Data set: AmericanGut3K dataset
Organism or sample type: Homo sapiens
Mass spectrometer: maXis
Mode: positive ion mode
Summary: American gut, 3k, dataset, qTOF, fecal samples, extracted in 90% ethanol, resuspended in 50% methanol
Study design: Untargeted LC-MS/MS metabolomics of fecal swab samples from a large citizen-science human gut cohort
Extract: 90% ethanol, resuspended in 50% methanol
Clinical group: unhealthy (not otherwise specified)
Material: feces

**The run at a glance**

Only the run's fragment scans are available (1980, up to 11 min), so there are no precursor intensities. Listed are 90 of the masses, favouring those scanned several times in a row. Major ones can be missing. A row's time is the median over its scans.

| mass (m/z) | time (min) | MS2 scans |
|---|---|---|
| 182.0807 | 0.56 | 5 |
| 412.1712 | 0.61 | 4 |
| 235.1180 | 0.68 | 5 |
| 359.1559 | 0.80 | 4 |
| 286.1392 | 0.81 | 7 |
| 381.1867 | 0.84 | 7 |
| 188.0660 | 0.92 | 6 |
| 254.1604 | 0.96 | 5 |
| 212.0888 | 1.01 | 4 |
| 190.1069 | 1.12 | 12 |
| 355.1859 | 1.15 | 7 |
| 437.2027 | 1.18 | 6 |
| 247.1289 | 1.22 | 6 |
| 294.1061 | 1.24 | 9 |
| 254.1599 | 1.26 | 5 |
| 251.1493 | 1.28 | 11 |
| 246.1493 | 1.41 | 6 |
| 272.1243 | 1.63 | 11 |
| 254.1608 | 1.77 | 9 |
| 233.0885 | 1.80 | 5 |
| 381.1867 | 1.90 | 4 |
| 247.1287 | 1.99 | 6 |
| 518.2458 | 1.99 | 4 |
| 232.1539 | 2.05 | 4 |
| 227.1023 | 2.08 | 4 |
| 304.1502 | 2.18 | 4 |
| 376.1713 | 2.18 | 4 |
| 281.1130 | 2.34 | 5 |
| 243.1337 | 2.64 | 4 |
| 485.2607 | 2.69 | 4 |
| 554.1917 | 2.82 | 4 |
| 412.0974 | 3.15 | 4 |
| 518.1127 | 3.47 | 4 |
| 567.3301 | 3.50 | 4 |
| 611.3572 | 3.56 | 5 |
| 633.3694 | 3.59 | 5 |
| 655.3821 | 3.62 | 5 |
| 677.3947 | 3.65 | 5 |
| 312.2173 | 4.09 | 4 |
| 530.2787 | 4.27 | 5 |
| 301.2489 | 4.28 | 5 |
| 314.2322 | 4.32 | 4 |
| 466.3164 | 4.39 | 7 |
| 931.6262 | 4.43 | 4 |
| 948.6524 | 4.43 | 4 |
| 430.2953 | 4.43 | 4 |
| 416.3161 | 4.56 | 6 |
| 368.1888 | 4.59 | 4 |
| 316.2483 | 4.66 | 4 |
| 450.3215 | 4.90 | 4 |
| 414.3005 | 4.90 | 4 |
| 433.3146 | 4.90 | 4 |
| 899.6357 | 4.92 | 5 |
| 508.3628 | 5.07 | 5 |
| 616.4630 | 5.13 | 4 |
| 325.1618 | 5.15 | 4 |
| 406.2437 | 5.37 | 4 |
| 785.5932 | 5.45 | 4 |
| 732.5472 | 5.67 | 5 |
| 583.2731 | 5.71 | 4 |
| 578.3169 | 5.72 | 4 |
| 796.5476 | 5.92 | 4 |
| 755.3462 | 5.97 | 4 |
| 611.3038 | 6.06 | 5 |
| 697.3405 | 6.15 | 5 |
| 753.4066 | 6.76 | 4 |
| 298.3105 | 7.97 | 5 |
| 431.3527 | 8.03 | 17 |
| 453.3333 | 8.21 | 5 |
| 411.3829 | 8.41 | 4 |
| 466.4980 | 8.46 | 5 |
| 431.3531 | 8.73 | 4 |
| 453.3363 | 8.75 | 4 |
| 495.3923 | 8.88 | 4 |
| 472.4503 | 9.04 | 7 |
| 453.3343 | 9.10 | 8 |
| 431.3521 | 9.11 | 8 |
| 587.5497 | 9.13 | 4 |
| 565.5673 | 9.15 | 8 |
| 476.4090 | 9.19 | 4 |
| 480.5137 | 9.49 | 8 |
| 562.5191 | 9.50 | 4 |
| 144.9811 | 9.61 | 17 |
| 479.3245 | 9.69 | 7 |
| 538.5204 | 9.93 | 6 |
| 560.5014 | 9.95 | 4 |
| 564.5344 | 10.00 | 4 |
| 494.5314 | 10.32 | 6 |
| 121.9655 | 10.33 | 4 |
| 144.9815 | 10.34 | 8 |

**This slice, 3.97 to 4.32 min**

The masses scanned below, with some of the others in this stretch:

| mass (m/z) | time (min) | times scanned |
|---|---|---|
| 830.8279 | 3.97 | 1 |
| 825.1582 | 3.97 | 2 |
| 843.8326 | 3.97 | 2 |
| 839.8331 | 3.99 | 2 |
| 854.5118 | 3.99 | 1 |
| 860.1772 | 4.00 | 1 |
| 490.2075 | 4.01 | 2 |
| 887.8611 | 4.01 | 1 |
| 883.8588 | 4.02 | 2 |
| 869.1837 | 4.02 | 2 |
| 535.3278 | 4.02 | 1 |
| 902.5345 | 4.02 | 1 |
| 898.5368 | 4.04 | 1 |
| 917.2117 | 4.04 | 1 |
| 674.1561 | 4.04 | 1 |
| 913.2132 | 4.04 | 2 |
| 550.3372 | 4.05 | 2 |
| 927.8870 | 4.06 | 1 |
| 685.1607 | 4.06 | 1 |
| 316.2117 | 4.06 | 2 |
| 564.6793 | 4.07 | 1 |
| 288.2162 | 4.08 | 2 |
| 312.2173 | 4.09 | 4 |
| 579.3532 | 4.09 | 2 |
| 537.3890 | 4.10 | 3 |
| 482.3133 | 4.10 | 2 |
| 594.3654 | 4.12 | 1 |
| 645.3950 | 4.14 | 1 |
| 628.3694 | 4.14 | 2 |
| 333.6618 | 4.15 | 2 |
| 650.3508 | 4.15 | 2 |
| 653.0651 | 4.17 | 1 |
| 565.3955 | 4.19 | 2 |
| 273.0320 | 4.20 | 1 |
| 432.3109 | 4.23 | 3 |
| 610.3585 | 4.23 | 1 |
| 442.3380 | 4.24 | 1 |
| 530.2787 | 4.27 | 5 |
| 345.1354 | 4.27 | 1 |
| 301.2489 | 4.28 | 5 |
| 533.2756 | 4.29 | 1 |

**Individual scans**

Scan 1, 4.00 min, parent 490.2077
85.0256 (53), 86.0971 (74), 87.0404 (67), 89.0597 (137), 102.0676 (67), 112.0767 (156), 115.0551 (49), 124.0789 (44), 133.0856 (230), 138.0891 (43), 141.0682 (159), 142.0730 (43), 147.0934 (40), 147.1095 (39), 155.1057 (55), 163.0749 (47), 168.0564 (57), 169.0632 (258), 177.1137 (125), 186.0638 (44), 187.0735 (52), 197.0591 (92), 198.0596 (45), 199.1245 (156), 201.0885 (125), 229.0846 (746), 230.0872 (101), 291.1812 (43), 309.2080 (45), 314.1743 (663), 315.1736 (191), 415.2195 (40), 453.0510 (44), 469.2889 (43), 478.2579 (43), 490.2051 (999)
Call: Precursor loses C6H8O6 to 314.1743. By mass alone: 133.0856 C6H13O3+, 89.0597 C4H9O2+. Possible markers: 133.0856 (polyethylene glycol unit), 89.0597 (polyethylene glycol unit). Formula: undetermined. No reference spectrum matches.

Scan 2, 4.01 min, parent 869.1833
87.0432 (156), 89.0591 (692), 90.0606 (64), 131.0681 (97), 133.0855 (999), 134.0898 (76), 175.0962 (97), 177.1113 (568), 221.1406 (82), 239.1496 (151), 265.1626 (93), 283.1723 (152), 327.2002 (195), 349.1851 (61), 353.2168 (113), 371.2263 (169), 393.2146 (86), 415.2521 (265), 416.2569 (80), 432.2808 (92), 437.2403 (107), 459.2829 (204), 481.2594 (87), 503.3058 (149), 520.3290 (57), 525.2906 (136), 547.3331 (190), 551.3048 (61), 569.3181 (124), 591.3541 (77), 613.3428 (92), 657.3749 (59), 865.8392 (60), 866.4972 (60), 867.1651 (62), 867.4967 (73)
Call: By mass alone: 133.0855 C6H13O3+, 89.0591 C4H9O2+, 87.0432 C4H7O2+. Possible markers: 133.0855 (polyethylene glycol unit), 89.0591 (polyethylene glycol unit). Formula: undetermined. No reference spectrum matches.

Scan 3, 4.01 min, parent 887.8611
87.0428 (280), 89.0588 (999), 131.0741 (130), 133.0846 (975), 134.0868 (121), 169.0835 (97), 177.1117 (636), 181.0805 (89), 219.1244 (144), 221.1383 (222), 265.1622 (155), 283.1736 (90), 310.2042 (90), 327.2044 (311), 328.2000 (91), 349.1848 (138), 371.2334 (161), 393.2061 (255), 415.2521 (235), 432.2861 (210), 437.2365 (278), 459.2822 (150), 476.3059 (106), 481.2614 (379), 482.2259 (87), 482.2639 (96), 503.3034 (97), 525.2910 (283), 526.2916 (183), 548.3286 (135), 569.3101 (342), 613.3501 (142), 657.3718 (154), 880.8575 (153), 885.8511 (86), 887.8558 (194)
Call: By mass alone: 89.0588 C4H9O2+, 87.0428 C4H7O2+. Possible markers: 89.0588 (polyethylene glycol unit). Formula: undetermined. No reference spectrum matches.

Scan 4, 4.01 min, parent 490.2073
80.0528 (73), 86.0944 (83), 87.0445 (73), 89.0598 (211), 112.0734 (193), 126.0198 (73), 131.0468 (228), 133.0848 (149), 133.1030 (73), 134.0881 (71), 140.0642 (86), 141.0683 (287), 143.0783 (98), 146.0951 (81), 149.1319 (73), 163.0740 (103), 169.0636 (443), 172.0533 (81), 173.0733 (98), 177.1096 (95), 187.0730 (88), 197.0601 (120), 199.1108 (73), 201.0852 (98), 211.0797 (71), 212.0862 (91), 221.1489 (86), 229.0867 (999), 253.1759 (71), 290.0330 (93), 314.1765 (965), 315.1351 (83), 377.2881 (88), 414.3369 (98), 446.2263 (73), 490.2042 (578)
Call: By mass alone: 149.1319 C11H17+, 146.0951 C10H12N+, 89.0598 C4H9O2+, 87.0445 C4H7O2+. Possible markers: 89.0598 (polyethylene glycol unit). Formula: undetermined. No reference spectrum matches.

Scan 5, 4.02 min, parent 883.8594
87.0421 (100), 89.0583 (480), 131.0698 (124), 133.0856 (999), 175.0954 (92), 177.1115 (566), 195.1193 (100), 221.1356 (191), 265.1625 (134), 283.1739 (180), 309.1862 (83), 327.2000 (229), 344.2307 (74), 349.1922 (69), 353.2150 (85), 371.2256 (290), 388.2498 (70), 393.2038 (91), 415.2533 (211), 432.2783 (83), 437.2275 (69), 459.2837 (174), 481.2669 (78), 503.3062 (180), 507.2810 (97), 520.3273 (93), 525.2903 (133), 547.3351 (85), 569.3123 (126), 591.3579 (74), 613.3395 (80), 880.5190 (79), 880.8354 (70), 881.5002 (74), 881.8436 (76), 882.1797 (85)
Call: By mass alone: 133.0856 C6H13O3+, 131.0698 C6H11O3+, 89.0583 C4H9O2+. Possible markers: 133.0856 (polyethylene glycol unit), 89.0583 (polyethylene glycol unit). Formula: undetermined. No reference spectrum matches.

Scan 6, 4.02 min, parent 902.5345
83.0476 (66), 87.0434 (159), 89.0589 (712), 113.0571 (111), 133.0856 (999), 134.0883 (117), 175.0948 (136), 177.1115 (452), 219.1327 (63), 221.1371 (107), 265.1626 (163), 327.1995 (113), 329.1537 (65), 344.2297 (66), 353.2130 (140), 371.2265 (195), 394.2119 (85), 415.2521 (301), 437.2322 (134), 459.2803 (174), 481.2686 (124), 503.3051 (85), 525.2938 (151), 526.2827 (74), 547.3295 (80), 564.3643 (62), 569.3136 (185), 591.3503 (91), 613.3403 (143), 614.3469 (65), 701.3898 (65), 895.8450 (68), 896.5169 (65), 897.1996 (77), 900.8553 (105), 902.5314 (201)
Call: By mass alone: 133.0856 C6H13O3+, 89.0589 C4H9O2+, 87.0434 C4H7O2+. Possible markers: 133.0856 (polyethylene glycol unit), 89.0589 (polyethylene glycol unit). Formula: undetermined. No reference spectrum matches.

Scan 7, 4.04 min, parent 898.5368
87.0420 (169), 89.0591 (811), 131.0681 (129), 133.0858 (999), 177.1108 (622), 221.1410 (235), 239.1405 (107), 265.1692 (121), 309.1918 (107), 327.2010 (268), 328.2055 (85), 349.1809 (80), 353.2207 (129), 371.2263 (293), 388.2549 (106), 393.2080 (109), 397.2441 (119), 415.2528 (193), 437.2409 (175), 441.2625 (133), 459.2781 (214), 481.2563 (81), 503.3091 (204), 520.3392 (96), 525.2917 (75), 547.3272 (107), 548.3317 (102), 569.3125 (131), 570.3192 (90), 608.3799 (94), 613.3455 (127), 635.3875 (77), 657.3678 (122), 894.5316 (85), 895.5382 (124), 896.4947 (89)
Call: By mass alone: 133.0858 C6H13O3+, 89.0591 C4H9O2+. Possible markers: 133.0858 (polyethylene glycol unit), 89.0591 (polyethylene glycol unit). Formula: undetermined. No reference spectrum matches.

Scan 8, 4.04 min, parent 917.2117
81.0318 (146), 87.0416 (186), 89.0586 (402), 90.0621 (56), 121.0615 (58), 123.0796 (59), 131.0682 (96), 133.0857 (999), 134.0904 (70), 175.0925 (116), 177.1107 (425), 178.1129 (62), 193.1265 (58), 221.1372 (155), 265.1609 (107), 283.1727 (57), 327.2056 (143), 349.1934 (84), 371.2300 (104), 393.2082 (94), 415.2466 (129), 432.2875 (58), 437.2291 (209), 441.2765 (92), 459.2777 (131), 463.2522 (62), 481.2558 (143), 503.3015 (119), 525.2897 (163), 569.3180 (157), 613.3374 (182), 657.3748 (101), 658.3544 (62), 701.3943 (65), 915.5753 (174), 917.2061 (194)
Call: By mass alone: 133.0857 C6H13O3+, 89.0586 C4H9O2+. Possible markers: 133.0857 (polyethylene glycol unit), 89.0586 (polyethylene glycol unit). Formula: undetermined. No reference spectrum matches.

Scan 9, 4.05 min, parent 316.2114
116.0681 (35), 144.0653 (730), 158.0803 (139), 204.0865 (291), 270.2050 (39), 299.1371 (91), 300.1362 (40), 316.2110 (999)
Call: Ion C16H30NO5+, likely [M+H]+ of C16H29NO5; structure open. Class: Carboxylic acids and derivatives.
Fragment ions: 144.0653 = C6H10NO3+; 158.0803 = C7H12NO3+; 204.0865 = C8H14NO5+; 270.2050 = C15H28NO3+ (CH2O2 lost); 316.2110 = C16H30NO5+ (precursor)

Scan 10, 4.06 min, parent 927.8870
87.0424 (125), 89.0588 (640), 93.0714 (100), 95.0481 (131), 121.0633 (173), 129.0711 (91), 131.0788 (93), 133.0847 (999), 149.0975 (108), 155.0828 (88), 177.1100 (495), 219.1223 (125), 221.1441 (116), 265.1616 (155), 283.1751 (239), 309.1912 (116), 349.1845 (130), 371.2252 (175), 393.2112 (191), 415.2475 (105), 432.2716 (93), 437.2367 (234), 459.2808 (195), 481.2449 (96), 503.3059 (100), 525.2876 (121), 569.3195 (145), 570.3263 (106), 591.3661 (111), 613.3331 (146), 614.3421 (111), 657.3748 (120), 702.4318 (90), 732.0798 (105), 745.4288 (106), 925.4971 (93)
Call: By mass alone: 89.0588 C4H9O2+. Possible markers: 89.0588 (polyethylene glycol unit). Formula: undetermined. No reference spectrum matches.

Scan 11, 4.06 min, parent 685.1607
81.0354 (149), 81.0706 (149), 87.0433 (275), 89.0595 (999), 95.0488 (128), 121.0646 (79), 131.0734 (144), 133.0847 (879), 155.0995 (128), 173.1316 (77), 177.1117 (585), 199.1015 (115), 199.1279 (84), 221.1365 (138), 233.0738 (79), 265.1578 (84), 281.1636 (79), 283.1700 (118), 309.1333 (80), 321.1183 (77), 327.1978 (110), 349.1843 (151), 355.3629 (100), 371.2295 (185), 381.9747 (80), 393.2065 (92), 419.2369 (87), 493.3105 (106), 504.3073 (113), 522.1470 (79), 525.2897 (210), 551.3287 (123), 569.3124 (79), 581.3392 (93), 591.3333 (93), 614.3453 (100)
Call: By mass alone: 173.1316 C13H17+, 121.0646 C8H9O+, 89.0595 C4H9O2+, 87.0433 C4H7O2+. Possible markers: 89.0595 (polyethylene glycol unit). Formula: undetermined. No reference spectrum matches.

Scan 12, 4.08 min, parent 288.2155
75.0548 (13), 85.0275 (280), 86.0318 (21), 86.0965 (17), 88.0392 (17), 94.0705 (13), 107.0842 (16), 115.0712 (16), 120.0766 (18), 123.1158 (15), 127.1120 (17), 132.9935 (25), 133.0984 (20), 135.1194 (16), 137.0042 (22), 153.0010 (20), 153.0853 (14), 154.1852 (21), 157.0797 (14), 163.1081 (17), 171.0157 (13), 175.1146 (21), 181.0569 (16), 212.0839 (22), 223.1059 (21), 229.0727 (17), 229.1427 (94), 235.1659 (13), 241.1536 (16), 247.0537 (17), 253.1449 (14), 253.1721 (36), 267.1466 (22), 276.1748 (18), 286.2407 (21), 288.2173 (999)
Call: Ion formula probably C15H30NO4+. Class: Fatty Acyls.
Fragment ions: 85.0275 = C4H5O2+; 86.0965 = C5H12N+; 88.0392 = C3H6NO2+; 107.0842 = C8H11+; 123.1158 = C9H15+; 127.1120 = C8H15O+; 229.1427 = C12H21O4+ (C3H9N lost); 288.2173 = C15H30NO4+ (precursor)

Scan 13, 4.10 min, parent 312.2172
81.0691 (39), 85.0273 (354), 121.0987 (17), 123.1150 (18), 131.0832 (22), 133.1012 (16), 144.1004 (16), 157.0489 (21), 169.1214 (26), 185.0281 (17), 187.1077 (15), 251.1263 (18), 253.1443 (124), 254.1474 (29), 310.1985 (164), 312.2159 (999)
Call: Fragments are those of a acylcarnitine. Mass fits CAR 10:2, C17H29NO4, as [M+H]+.
Fragment ions: 81.0691 = C6H9+; 85.0273 = C4H5O2+; 133.1012 = C10H13+; 144.1004 = C7H14NO2+; 157.0489 = C7H9O4+; 169.1214 = C10H17O2+; 312.2159 = C17H30NO4+ (precursor)

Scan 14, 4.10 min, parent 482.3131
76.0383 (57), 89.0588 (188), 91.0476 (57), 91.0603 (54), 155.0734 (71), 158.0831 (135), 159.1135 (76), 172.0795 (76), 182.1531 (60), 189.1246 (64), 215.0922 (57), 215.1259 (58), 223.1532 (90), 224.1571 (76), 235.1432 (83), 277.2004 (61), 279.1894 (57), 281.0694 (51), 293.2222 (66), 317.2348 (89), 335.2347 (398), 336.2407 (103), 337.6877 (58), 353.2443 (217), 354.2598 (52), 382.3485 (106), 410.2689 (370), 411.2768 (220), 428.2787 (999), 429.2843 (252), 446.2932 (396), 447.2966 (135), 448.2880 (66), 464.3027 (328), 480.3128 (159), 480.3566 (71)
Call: Precursor loses H2O to 464.3027, 3 H2O to 428.2787. By mass alone: 89.0588 C4H9O2+, 76.0383 C2H6NO2+. Possible markers: 89.0588 (polyethylene glycol unit). Formula: undetermined. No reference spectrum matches.

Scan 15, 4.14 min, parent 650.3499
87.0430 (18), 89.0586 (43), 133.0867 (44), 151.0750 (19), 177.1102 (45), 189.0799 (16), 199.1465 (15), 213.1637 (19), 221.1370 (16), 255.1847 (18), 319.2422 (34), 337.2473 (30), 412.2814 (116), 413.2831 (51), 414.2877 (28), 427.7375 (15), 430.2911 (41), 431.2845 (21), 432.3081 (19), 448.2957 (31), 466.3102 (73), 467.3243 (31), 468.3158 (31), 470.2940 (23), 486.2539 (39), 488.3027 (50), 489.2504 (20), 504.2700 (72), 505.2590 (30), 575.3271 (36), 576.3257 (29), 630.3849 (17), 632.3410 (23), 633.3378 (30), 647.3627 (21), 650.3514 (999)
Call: Ion formula probably C32H53NNaO11+.
Fragment ions: 87.0430 = C4H7O2+; 89.0586 = C4H9O2+; 151.0750 = C9H11O2+; 199.1465 = C15H19+; 213.1637 = C16H21+; 221.1370 = C10H21O5+; 319.2422 = C24H31+; 337.2473 = C22H34NaO+; 448.2957 = C30H40O3+•; 466.3102 = C24H45NNaO6+; 467.3243 = C26H45NO6+•; 468.3158 = C22H46NO9+; 470.2940 = C21H44NO10+; 486.2539 = C26H39NaO7+•; 488.3027 = C21H46NO11+; 632.3410 = C32H51NNaO10+ (H2O lost); 650.3514 = C32H53NNaO11+ (precursor)

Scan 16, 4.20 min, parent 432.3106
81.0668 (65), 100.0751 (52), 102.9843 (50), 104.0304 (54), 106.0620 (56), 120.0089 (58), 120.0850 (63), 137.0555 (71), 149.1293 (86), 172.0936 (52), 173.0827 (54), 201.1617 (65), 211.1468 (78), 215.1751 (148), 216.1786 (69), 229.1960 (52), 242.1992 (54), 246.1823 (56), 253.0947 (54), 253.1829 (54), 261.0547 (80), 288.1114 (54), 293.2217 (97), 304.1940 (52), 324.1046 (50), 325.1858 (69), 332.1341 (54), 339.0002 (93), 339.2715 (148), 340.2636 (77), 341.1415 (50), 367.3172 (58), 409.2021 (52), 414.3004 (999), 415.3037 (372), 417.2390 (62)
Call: The ion is C26H42NO4+.
Fragment ions: 100.0751 = C5H10NO+; 201.1617 = C15H21+; 211.1468 = C16H19+; 340.2636 = C23H34NO+ (C3H8O3 lost); 414.3004 = C26H40NO3+ (H2O lost)

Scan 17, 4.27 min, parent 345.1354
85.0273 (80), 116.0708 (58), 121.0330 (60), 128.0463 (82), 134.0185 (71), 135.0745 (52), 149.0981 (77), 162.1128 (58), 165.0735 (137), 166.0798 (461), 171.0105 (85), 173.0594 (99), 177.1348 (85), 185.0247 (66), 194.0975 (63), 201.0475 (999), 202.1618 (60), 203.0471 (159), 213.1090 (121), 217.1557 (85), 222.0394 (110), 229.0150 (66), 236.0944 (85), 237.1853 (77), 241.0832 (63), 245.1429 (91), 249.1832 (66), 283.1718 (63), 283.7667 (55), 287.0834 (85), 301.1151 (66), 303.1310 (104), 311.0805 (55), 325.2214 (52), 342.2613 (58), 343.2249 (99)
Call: Ion formula probably C19H22ClN2O2+. This scan alone may not settle the call.

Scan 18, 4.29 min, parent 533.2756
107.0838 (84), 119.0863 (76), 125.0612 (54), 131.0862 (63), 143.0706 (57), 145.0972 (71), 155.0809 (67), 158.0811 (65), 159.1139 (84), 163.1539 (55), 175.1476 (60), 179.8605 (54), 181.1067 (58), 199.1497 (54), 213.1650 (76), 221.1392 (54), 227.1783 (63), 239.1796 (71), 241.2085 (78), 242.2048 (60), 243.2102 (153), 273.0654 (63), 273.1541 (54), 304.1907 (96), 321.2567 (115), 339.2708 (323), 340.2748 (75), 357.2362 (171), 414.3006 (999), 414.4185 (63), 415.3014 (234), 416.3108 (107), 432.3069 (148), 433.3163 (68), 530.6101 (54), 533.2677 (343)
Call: By mass alone: 163.1539 C6H19N4O+, 158.0811 C7H12NO3+, 143.0706 C7H11O3+. Formula: undetermined. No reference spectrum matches.

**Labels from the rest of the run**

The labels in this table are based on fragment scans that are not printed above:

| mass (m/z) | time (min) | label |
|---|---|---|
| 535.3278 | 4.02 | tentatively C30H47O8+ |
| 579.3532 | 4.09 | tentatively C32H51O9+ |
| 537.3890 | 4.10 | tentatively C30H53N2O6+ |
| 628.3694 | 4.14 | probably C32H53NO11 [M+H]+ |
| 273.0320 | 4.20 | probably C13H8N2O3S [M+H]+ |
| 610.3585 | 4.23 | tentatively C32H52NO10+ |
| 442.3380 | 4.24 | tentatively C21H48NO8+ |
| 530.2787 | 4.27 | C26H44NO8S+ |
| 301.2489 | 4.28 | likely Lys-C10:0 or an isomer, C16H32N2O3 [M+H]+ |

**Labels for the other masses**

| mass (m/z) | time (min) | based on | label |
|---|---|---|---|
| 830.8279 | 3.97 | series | likely a PEG-type polymer or detergent, in a series with steps of C2H4O |
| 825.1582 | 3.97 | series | likely a PEG-type polymer or detergent, in a series with steps of C2H4O |
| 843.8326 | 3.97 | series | likely a PEG-type polymer or detergent, in a series with steps of C2H4O |
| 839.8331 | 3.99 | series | likely a PEG-type polymer or detergent, in a series with steps of C2H4O |
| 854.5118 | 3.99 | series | likely a PEG-type polymer or detergent, in a series with steps of C2H4O |
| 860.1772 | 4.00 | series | likely a PEG-type polymer or detergent, in a series with steps of C2H4O |
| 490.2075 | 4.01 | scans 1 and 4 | not assigned |
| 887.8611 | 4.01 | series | likely a PEG-type polymer or detergent, in a series with steps of C2H4O |
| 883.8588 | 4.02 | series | likely a PEG-type polymer or detergent, in a series with steps of C2H4O |
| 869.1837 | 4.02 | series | likely a PEG-type polymer or detergent, in a series with steps of C2H4O |
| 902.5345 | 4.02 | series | likely a PEG-type polymer or detergent, in a series with steps of C2H4O |
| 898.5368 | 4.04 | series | likely a PEG-type polymer or detergent, in a series with steps of C2H4O |
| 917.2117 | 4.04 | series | likely a PEG-type polymer or detergent, in a series with steps of C2H4O |
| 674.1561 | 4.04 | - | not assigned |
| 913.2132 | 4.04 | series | likely a PEG-type polymer or detergent, in a series with steps of C2H4O |
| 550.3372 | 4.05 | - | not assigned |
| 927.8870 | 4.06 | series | likely a PEG-type polymer or detergent, in a series with steps of C2H4O |
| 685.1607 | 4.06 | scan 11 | not assigned |
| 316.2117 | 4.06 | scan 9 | probably C16H29NO5 [M+H]+ |
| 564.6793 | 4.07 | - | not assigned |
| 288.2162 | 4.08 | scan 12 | tentatively C15H30NO4+ |
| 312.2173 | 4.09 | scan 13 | CAR 10:2, C17H29NO4 [M+H]+ |
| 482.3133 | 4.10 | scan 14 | not assigned |
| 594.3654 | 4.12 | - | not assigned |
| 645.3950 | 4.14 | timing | probably [M+NH4]+ of the molecule that gives 628.3694 (C32H53NO11) |
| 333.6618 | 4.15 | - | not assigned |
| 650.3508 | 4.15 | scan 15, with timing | probably [M+Na]+ of the molecule that gives 628.3694 (C32H53NO11) |
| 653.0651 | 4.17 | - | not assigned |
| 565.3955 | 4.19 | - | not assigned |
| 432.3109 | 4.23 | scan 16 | C26H42NO4+ |
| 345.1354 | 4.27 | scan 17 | tentatively C19H22ClN2O2+ |
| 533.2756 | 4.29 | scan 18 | not assigned |

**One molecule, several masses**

- At 4.14 min, 3 masses probably come from one molecule, C32H53NO11: 628.3694 [M+H]+, 650.3508 [M+Na]+ and 645.3950 [M+NH4]+.